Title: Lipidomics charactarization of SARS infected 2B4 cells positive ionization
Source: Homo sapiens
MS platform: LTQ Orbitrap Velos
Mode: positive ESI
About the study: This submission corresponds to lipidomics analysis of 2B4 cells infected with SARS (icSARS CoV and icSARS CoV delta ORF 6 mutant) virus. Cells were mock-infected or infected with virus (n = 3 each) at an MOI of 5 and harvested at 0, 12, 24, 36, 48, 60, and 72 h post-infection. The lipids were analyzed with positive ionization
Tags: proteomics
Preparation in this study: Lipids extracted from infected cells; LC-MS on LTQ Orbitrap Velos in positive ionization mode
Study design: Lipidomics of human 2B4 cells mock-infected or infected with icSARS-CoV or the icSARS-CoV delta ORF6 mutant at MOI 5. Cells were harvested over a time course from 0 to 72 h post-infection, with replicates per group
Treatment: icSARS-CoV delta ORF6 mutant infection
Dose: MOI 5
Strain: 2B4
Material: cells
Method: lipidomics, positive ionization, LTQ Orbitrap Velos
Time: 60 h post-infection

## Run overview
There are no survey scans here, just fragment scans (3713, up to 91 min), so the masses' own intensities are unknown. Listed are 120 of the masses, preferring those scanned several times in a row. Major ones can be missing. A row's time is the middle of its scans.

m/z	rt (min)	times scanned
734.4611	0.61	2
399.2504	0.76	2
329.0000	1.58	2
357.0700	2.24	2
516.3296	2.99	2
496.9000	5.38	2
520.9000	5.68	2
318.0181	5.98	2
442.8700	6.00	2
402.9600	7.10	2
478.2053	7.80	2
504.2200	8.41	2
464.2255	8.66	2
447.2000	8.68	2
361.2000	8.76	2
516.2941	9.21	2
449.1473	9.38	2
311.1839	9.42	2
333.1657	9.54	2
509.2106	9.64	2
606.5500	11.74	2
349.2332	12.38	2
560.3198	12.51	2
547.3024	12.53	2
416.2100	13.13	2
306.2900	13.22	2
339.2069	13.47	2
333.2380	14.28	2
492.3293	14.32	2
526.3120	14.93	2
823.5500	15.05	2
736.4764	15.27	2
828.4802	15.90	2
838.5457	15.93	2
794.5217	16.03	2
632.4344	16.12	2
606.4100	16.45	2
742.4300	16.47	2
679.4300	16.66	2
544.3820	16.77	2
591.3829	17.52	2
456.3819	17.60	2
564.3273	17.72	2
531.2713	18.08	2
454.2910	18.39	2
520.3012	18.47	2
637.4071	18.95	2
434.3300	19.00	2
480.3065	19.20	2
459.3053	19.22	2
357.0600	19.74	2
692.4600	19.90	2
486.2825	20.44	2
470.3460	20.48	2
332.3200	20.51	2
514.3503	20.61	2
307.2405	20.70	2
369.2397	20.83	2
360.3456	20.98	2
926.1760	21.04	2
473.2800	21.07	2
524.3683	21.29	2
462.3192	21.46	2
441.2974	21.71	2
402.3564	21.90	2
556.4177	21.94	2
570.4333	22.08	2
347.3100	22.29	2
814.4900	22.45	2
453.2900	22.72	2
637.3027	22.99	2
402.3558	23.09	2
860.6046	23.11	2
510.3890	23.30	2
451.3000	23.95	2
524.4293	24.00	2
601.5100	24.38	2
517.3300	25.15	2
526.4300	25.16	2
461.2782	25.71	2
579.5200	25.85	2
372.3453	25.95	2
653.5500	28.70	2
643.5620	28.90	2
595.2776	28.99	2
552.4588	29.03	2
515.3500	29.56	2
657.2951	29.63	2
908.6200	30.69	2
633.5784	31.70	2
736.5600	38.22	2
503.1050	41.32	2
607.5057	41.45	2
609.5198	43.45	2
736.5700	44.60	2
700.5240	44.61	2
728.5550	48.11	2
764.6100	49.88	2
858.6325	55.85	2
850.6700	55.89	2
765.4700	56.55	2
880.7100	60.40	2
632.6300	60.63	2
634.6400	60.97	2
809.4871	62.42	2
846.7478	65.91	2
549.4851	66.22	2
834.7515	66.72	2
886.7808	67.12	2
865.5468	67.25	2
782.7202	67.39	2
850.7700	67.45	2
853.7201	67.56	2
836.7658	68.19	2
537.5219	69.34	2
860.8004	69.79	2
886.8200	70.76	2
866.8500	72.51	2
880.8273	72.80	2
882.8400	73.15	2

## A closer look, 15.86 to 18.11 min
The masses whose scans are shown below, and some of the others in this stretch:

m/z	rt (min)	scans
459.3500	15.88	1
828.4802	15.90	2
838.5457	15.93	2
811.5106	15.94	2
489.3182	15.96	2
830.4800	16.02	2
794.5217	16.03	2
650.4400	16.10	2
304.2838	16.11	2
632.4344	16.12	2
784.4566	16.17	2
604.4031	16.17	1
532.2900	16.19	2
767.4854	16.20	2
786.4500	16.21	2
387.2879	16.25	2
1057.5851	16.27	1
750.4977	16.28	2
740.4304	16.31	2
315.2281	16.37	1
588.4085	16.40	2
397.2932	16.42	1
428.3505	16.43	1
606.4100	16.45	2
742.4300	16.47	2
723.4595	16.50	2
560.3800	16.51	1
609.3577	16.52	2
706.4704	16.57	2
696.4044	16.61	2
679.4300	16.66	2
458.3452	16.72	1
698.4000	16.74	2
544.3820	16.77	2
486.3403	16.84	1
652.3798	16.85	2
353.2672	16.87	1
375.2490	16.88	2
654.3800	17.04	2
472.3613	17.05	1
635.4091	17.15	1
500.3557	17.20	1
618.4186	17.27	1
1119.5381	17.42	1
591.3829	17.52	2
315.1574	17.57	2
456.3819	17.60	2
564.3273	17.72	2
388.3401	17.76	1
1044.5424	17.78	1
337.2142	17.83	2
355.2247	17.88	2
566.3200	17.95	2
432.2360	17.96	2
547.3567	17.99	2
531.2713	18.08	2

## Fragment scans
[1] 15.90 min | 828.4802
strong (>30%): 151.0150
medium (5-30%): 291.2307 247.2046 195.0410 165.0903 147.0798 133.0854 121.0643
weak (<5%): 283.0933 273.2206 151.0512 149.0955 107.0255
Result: Low-mass fragments fit 133.0854 C6H13O3+, 121.0643 C8H9O+.

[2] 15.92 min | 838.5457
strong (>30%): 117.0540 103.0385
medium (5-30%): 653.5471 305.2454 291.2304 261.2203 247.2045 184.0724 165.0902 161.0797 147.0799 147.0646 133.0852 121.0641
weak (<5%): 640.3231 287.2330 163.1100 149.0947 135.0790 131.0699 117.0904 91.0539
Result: [M+NH4]+ of C42H76O15; a weak lead is CCCCCCCCCc1ccc(OCCOCCOCCOCCOCCOCCOCCOCCOCCOCCOCCOCCOCC(=O)OC)cc1 or something close to it. Confidence 0.52.
Candidates for C42H76O15 [M+NH4]+, with the chance of each: 0.38 CCCCCCCCCc1ccc(OCCOCCOCCOCCOCCOCCOCCOCCOCCOCCOCCOCCOCC(=O)OC)cc1 | 0.18 CCCCCCCCCc1ccc(OCCOCCOCCOCCOCCOCCOCCOCCOCCOCCOCCOCCOCCC(=O)O)cc1 | 0.44 not listed
Peak assignments: 103.0385 C4H7O3+ | 117.0540 C5H9O3+ | 121.0641 C8H9O+ | 133.0852 C6H13O3+ | 147.0646 C6H11O4+ | 147.0799 C10H11O+ | 149.0947 C10H13O+ | 161.0797 C7H13O4+ | 165.0902 C10H13O2+ | 247.2045 C17H27O+ | 261.2203 C18H29O+ | 291.2304 C19H31O2+ | 305.2454 C20H33O2+

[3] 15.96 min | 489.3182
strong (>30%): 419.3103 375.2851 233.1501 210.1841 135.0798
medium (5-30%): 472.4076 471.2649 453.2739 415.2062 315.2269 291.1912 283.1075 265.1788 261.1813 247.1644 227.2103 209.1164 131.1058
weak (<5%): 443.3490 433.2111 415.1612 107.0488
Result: Low-mass fragments fit 135.0798 C9H11O+, 131.1058 C7H15O2+.

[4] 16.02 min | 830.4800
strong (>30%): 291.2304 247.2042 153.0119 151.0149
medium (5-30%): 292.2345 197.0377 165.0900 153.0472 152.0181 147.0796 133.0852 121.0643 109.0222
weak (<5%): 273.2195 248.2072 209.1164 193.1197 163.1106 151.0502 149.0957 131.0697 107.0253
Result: Low-mass fragments fit 133.0852 C6H13O3+, 121.0643 C8H9O+.

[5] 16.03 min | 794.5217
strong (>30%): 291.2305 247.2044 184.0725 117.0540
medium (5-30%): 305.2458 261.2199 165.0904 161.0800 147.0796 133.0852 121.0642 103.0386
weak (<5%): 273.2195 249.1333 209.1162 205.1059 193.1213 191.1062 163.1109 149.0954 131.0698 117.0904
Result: Low-mass fragments fit 133.0852 C6H13O3+, 121.0642 C8H9O+, 117.0540 C5H9O3+, 103.0386 C4H7O3+.

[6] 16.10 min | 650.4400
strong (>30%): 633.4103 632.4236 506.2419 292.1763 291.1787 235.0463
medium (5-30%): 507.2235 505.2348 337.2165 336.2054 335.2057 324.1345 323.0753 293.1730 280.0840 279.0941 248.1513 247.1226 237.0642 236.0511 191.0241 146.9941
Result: Tentative composition C40H60NO6+. This scan alone may not settle the call.

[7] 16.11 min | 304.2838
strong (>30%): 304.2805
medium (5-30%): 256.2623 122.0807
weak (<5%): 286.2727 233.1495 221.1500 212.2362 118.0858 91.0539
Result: Precursor loses H2O to 286.2727. Ranked ion formulas (unconfirmed): C17H38NO3+, score 0.89. If right, neutral C17H37NO3, [M+H]+. Assuming C17H38NO3+: peaks explained: 286.2727 C17H36NO2+, 256.2623 C16H34NO+, 212.2362 C14H30N+, 122.0807 C4H12NO3+, 118.0858 C5H12NO2+, 91.0539 C7H7+.

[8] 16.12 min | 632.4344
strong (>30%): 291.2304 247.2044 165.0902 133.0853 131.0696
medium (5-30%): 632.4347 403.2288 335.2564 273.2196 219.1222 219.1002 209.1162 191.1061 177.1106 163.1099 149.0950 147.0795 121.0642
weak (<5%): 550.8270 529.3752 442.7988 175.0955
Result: C33H62NO10+; most likely C33H58O10 as [M+NH4]+. No structure assigned. Confidence 0.86.
Candidates for C33H58O10 [M+NH4]+, with the chance of each: 0.48 CCCCCCCCCc1ccc(OCCOCCOCCOCCOCCOCCOCCOCCC(=O)OC)cc1 | 0.07 CCCCCCCCCc1ccc(OCCOCCOCCOCCOCCOCCOCCOCCOCC=O)cc1 | 0.04 CCCCCCCCCc1ccc(OCCOCCOCCOCCOCCOCCOCCOCCOC(C)=O)cc1 | 0.41 not listed
Peak assignments: 121.0642 C8H9O+ | 131.0696 C6H11O3+ | 133.0853 C6H13O3+ | 147.0795 C10H11O+ | 149.0950 C10H13O+ | 165.0902 C10H13O2+ | 175.0955 C8H15O4+ | 177.1106 C8H17O4+ | 191.1061 C12H15O2+ | 209.1162 C12H17O3+ | 219.1002 C13H15O3+ | 219.1222 C10H19O5+ | 247.2044 C17H27O+ | 273.2196 C19H29O+ | 291.2304 C19H31O2+ | 335.2564 C21H35O3+ | 632.4347 C33H62NO10+ precursor

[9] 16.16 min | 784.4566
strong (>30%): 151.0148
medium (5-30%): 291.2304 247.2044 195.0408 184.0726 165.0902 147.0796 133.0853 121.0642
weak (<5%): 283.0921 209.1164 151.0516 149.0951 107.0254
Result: Low-mass fragments fit 133.0853 C6H13O3+, 121.0642 C8H9O+.

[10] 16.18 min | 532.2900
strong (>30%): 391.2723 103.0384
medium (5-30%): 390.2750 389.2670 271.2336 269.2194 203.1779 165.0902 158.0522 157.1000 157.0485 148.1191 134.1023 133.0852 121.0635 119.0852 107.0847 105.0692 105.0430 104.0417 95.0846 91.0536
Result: Precursor loses C2H8NO4P to 391.2723. Low-mass fragments fit 157.1000 C12H13+, 133.0852 C6H13O3+, 119.0852 C9H11+, 107.0847 C8H11+, 105.0692 C8H9+, 103.0384 C4H7O3+, 95.0846 C7H11+, 91.0536 C7H7+.

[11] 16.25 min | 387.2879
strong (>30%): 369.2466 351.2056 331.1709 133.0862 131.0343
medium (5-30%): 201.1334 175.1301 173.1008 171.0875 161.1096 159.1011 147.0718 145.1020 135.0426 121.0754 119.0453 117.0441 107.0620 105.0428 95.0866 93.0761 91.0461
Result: The ion is C25H39O3+. This scan alone may not settle the call. Much of the strong signal is not assigned to this ion.

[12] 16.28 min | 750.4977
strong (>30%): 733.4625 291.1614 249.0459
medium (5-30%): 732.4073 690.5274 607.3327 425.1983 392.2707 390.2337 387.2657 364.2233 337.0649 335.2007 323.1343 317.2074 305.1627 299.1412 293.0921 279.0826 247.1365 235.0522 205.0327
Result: The ion is C38H72NO13+. This scan alone may not settle the call.

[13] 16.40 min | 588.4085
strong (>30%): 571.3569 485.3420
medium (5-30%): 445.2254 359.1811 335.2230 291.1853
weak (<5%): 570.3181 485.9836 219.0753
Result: Tentative composition C31H58NO9+. This scan alone may not settle the call. Much of the strong signal is not assigned to this ion.

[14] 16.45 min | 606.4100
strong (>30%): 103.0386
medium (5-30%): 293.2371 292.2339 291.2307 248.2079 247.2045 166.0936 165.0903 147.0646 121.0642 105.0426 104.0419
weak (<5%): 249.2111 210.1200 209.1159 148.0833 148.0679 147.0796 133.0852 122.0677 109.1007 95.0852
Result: Low-mass fragments fit 147.0646 C6H11O4+, 121.0642 C8H9O+, 103.0386 C4H7O3+.

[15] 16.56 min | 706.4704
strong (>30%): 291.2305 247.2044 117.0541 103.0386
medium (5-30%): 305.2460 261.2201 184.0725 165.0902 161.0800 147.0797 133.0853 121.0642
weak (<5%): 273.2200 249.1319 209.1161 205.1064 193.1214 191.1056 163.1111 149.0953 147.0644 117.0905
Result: [M+NH4]+ of C36H64O12; best candidate, uncertain: CCCCCCCCCc1ccc(OCCOCCOCCOCCOCCOCCOCCOCCOCCOCC(=O)OC)cc1. Confidence 0.56. Likely class: Phenol ethers.
Candidates for C36H64O12 [M+NH4]+, with the chance of each: 0.56 CCCCCCCCCc1ccc(OCCOCCOCCOCCOCCOCCOCCOCCOCCOCC(=O)OC)cc1 | 0.11 CCCCCCCCCc1ccc(OCCOCCOCCOCCOCCOCCOCCOCCOCCOCCC(=O)O)cc1 | 0.33 not listed
Peak assignments: 103.0386 C4H7O3+ | 117.0541 C5H9O3+ | 121.0642 C8H9O+ | 133.0853 C6H13O3+ | 147.0797 C10H11O+ | 149.0953 C10H13O+ | 161.0800 C7H13O4+ | 165.0902 C10H13O2+ | 209.1161 C12H17O3+ | 247.2044 C17H27O+ | 249.1319 C11H21O6+ | 261.2201 C18H29O+ | 291.2305 C19H31O2+ | 305.2460 C20H33O2+

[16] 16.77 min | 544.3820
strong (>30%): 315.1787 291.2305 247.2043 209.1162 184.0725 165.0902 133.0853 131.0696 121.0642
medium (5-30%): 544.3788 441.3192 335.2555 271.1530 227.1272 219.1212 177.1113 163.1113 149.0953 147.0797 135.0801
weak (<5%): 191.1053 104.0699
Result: Ranked ion formulas (unconfirmed): C29H54NO8+, score 0.80. Assuming C29H54NO8+: peaks explained: 441.3192 C25H45O6+, 335.2555 C21H35O3+, 315.1787 C16H27O6+, 291.2305 C19H31O2+, 271.1530 C14H23O5+, 247.2043 C17H27O+, 227.1272 C12H19O4+, 219.1212 C10H19O5+, 209.1162 C12H17O3+, 165.0902 C10H13O2+, 163.1113 C11H15O+, 149.0953 C10H13O+, 147.0797 C10H11O+, 135.0801 C9H11O+, 131.0696 C6H11O3+, 121.0642 C8H9O+.

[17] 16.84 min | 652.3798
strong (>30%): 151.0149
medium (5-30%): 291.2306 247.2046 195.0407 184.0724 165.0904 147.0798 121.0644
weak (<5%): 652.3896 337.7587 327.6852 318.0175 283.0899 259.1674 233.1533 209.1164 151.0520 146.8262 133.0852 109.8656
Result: Low-mass fragments fit 121.0644 C8H9O+. Ranked ion formulas (unconfirmed): C31H59NO11P+, score 0.49.

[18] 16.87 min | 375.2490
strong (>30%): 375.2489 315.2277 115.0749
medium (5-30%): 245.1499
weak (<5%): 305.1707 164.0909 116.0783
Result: Tentative composition C21H36NaO4+. This ion alone may not settle the call. Confidence 0.69.
Peak assignments: 115.0749 C6H11O2+ | 245.1499 C14H22NaO2+ | 305.1707 C16H26NaO4+ | 315.2277 C19H32NaO2+ | 375.2489 C21H36NaO4+ precursor

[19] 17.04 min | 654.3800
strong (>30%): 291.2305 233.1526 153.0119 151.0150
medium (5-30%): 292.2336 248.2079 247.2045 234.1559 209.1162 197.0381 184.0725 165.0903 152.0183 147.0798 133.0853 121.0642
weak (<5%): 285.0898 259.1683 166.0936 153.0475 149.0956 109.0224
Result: Low-mass fragments fit 133.0853 C6H13O3+, 121.0642 C8H9O+.

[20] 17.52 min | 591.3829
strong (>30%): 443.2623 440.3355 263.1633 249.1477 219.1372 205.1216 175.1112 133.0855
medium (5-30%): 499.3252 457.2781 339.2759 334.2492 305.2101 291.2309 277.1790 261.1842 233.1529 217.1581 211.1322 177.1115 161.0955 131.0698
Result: Low-mass fragments fit 133.0855 C6H13O3+, 131.0698 C6H11O3+. Commonly read as 133.0855 (polyethylene glycol unit), though other structures fit. Ranked ion formulas (unconfirmed): C29H55N2O10+, score 0.23.

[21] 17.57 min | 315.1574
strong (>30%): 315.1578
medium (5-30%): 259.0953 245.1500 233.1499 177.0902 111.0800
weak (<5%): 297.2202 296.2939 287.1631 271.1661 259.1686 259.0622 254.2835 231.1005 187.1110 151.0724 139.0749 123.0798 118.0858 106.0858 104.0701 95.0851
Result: Tentative composition C19H23O4+. This scan alone may not settle the call. Confidence 0.83.
Peak assignments: 95.0851 C7H11+ | 111.0800 C7H11O+ | 123.0798 C8H11O+ | 139.0749 C8H11O2+ | 177.0902 C11H13O2+ | 187.1110 C13H15O+ | 231.1005 C14H15O3+ | 259.0953 C15H15O4+ | 259.1686 C17H23O2+ | 287.1631 C18H23O3+ | 315.1578 C19H23O4+ precursor

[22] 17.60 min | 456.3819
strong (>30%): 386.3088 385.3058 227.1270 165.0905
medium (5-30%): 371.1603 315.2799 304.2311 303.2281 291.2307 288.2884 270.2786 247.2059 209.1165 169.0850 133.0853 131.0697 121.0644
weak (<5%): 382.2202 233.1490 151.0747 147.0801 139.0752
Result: Low-mass fragments fit 133.0853 C6H13O3+, 131.0697 C6H11O3+, 121.0644 C8H9O+. Commonly read as 133.0853 (polyethylene glycol unit), though other structures fit.

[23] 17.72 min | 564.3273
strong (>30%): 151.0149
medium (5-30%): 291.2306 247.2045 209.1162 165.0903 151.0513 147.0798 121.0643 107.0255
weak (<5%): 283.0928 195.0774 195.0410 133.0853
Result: Ranked ion formulas (unconfirmed): C27H51NO9P+, score 0.78. If right, neutral C27H50NO9P, [M+H]+. Assuming C27H51NO9P+: fragment formulas: 291.2306 C19H31O2+, 247.2045 C17H27O+, 209.1162 C12H17O3+, 195.0410 C6H12O5P+, 165.0903 C10H13O2+, 151.0513 C5H12O3P+, 151.0149 C4H8O4P+, 147.0798 C10H11O+, 121.0643 C8H9O+.

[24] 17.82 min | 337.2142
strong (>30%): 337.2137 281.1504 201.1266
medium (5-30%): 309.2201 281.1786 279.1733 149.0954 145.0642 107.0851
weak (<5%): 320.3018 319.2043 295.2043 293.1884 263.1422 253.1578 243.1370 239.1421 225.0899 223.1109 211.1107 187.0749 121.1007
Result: Precursor loses CO to 309.2201. Low-mass fragments fit 149.0954 C10H13O+, 121.1007 C9H13+, 107.0851 C8H11+.

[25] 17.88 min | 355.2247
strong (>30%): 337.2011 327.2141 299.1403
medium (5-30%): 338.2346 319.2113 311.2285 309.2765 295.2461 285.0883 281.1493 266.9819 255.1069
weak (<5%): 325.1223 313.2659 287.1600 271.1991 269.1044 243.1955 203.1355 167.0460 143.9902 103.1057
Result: Tentative composition C23H31O3+. This scan alone may not settle the call. Much of the strong signal is not assigned to this ion.

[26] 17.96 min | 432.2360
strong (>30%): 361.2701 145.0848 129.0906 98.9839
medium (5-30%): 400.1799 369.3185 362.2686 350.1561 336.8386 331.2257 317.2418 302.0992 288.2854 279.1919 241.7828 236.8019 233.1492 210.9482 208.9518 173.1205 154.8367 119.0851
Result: Tentative composition C24H34NO6+. This scan alone may not settle the call.

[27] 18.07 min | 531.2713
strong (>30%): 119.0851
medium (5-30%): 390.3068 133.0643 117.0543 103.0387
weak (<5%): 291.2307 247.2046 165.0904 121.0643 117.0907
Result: Ranked ion formulas (unconfirmed): C25H43N2O8S+, score 0.67. Assuming C25H43N2O8S+: fragment formulas: 133.0643 C9H9O+, 119.0851 C9H11+, 117.0543 C5H9O3+, 103.0387 C4H7O3+.

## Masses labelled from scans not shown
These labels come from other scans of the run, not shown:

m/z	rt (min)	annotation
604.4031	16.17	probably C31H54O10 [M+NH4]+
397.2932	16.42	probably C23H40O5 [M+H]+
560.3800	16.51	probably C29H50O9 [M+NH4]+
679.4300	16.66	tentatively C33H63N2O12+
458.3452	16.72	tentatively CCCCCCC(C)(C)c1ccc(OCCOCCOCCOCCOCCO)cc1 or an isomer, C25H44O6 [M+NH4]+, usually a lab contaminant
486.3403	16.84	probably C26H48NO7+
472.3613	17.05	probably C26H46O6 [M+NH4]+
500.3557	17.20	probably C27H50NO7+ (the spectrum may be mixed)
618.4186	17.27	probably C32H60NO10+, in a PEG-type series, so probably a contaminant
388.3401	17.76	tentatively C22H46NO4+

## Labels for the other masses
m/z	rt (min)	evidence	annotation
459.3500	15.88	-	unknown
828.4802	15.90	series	probably an ethoxylated polymer, one of a series 44.026 Da apart in neutral mass
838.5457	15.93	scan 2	tentatively CCCCCCCCCc1ccc(OCCOCCOCCOCCOCCOCCOCCOCCOCCOCCOCCOCCOCC(=O)OC)cc1 or an isomer, C42H76O15 [M+NH4]+, usually a lab contaminant
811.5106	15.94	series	probably an ethoxylated polymer, one of a series 44.026 Da apart in neutral mass
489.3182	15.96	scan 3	unknown
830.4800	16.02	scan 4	unknown
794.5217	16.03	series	probably an ethoxylated polymer, one of a series 44.026 Da apart in neutral mass
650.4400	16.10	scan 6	tentatively C40H60NO6+
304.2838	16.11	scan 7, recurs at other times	unknown (perhaps background, or a peak's tail)
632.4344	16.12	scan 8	probably C33H58O10 [M+NH4]+
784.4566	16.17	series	probably an ethoxylated polymer, one of a series 44.026 Da apart in neutral mass
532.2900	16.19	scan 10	unknown
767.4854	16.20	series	probably an ethoxylated polymer, one of a series 44.026 Da apart in neutral mass
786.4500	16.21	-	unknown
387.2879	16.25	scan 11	probably C25H39O3+ (the spectrum may be mixed)
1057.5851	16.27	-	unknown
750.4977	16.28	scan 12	probably C38H72NO13+, in a PEG-type series, so probably a contaminant
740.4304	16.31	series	probably an ethoxylated polymer, one of a series 44.026 Da apart in neutral mass
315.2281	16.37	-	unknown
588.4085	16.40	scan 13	tentatively C31H58NO9+ (the spectrum may be mixed)
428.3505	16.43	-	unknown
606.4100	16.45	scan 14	unknown
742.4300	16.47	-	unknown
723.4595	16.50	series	probably an ethoxylated polymer, one of a series 44.026 Da apart in neutral mass
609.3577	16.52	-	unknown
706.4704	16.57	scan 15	tentatively CCCCCCCCCc1ccc(OCCOCCOCCOCCOCCOCCOCCOCCOCCOCC(=O)OC)cc1, C36H64O12 [M+NH4]+, usually a lab contaminant
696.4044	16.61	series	probably an ethoxylated polymer, one of a series 44.026 Da apart in neutral mass
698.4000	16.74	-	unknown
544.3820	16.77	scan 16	unknown
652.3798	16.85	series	probably an ethoxylated polymer, one of a series 44.026 Da apart in neutral mass
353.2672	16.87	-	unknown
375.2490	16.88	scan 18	tentatively C21H36NaO4+
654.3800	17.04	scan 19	unknown
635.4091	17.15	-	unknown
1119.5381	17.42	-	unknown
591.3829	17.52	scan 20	unknown
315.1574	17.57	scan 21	tentatively C19H23O4+
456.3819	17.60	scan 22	unknown
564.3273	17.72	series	probably an ethoxylated polymer, one of a series 44.026 Da apart in neutral mass
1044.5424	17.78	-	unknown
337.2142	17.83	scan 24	unknown
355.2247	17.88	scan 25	tentatively C23H31O3+ (the spectrum may be mixed)
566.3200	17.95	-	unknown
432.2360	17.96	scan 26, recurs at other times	tentatively C24H34NO6+ (perhaps background, or a peak's tail)
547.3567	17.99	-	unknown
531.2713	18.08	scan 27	unknown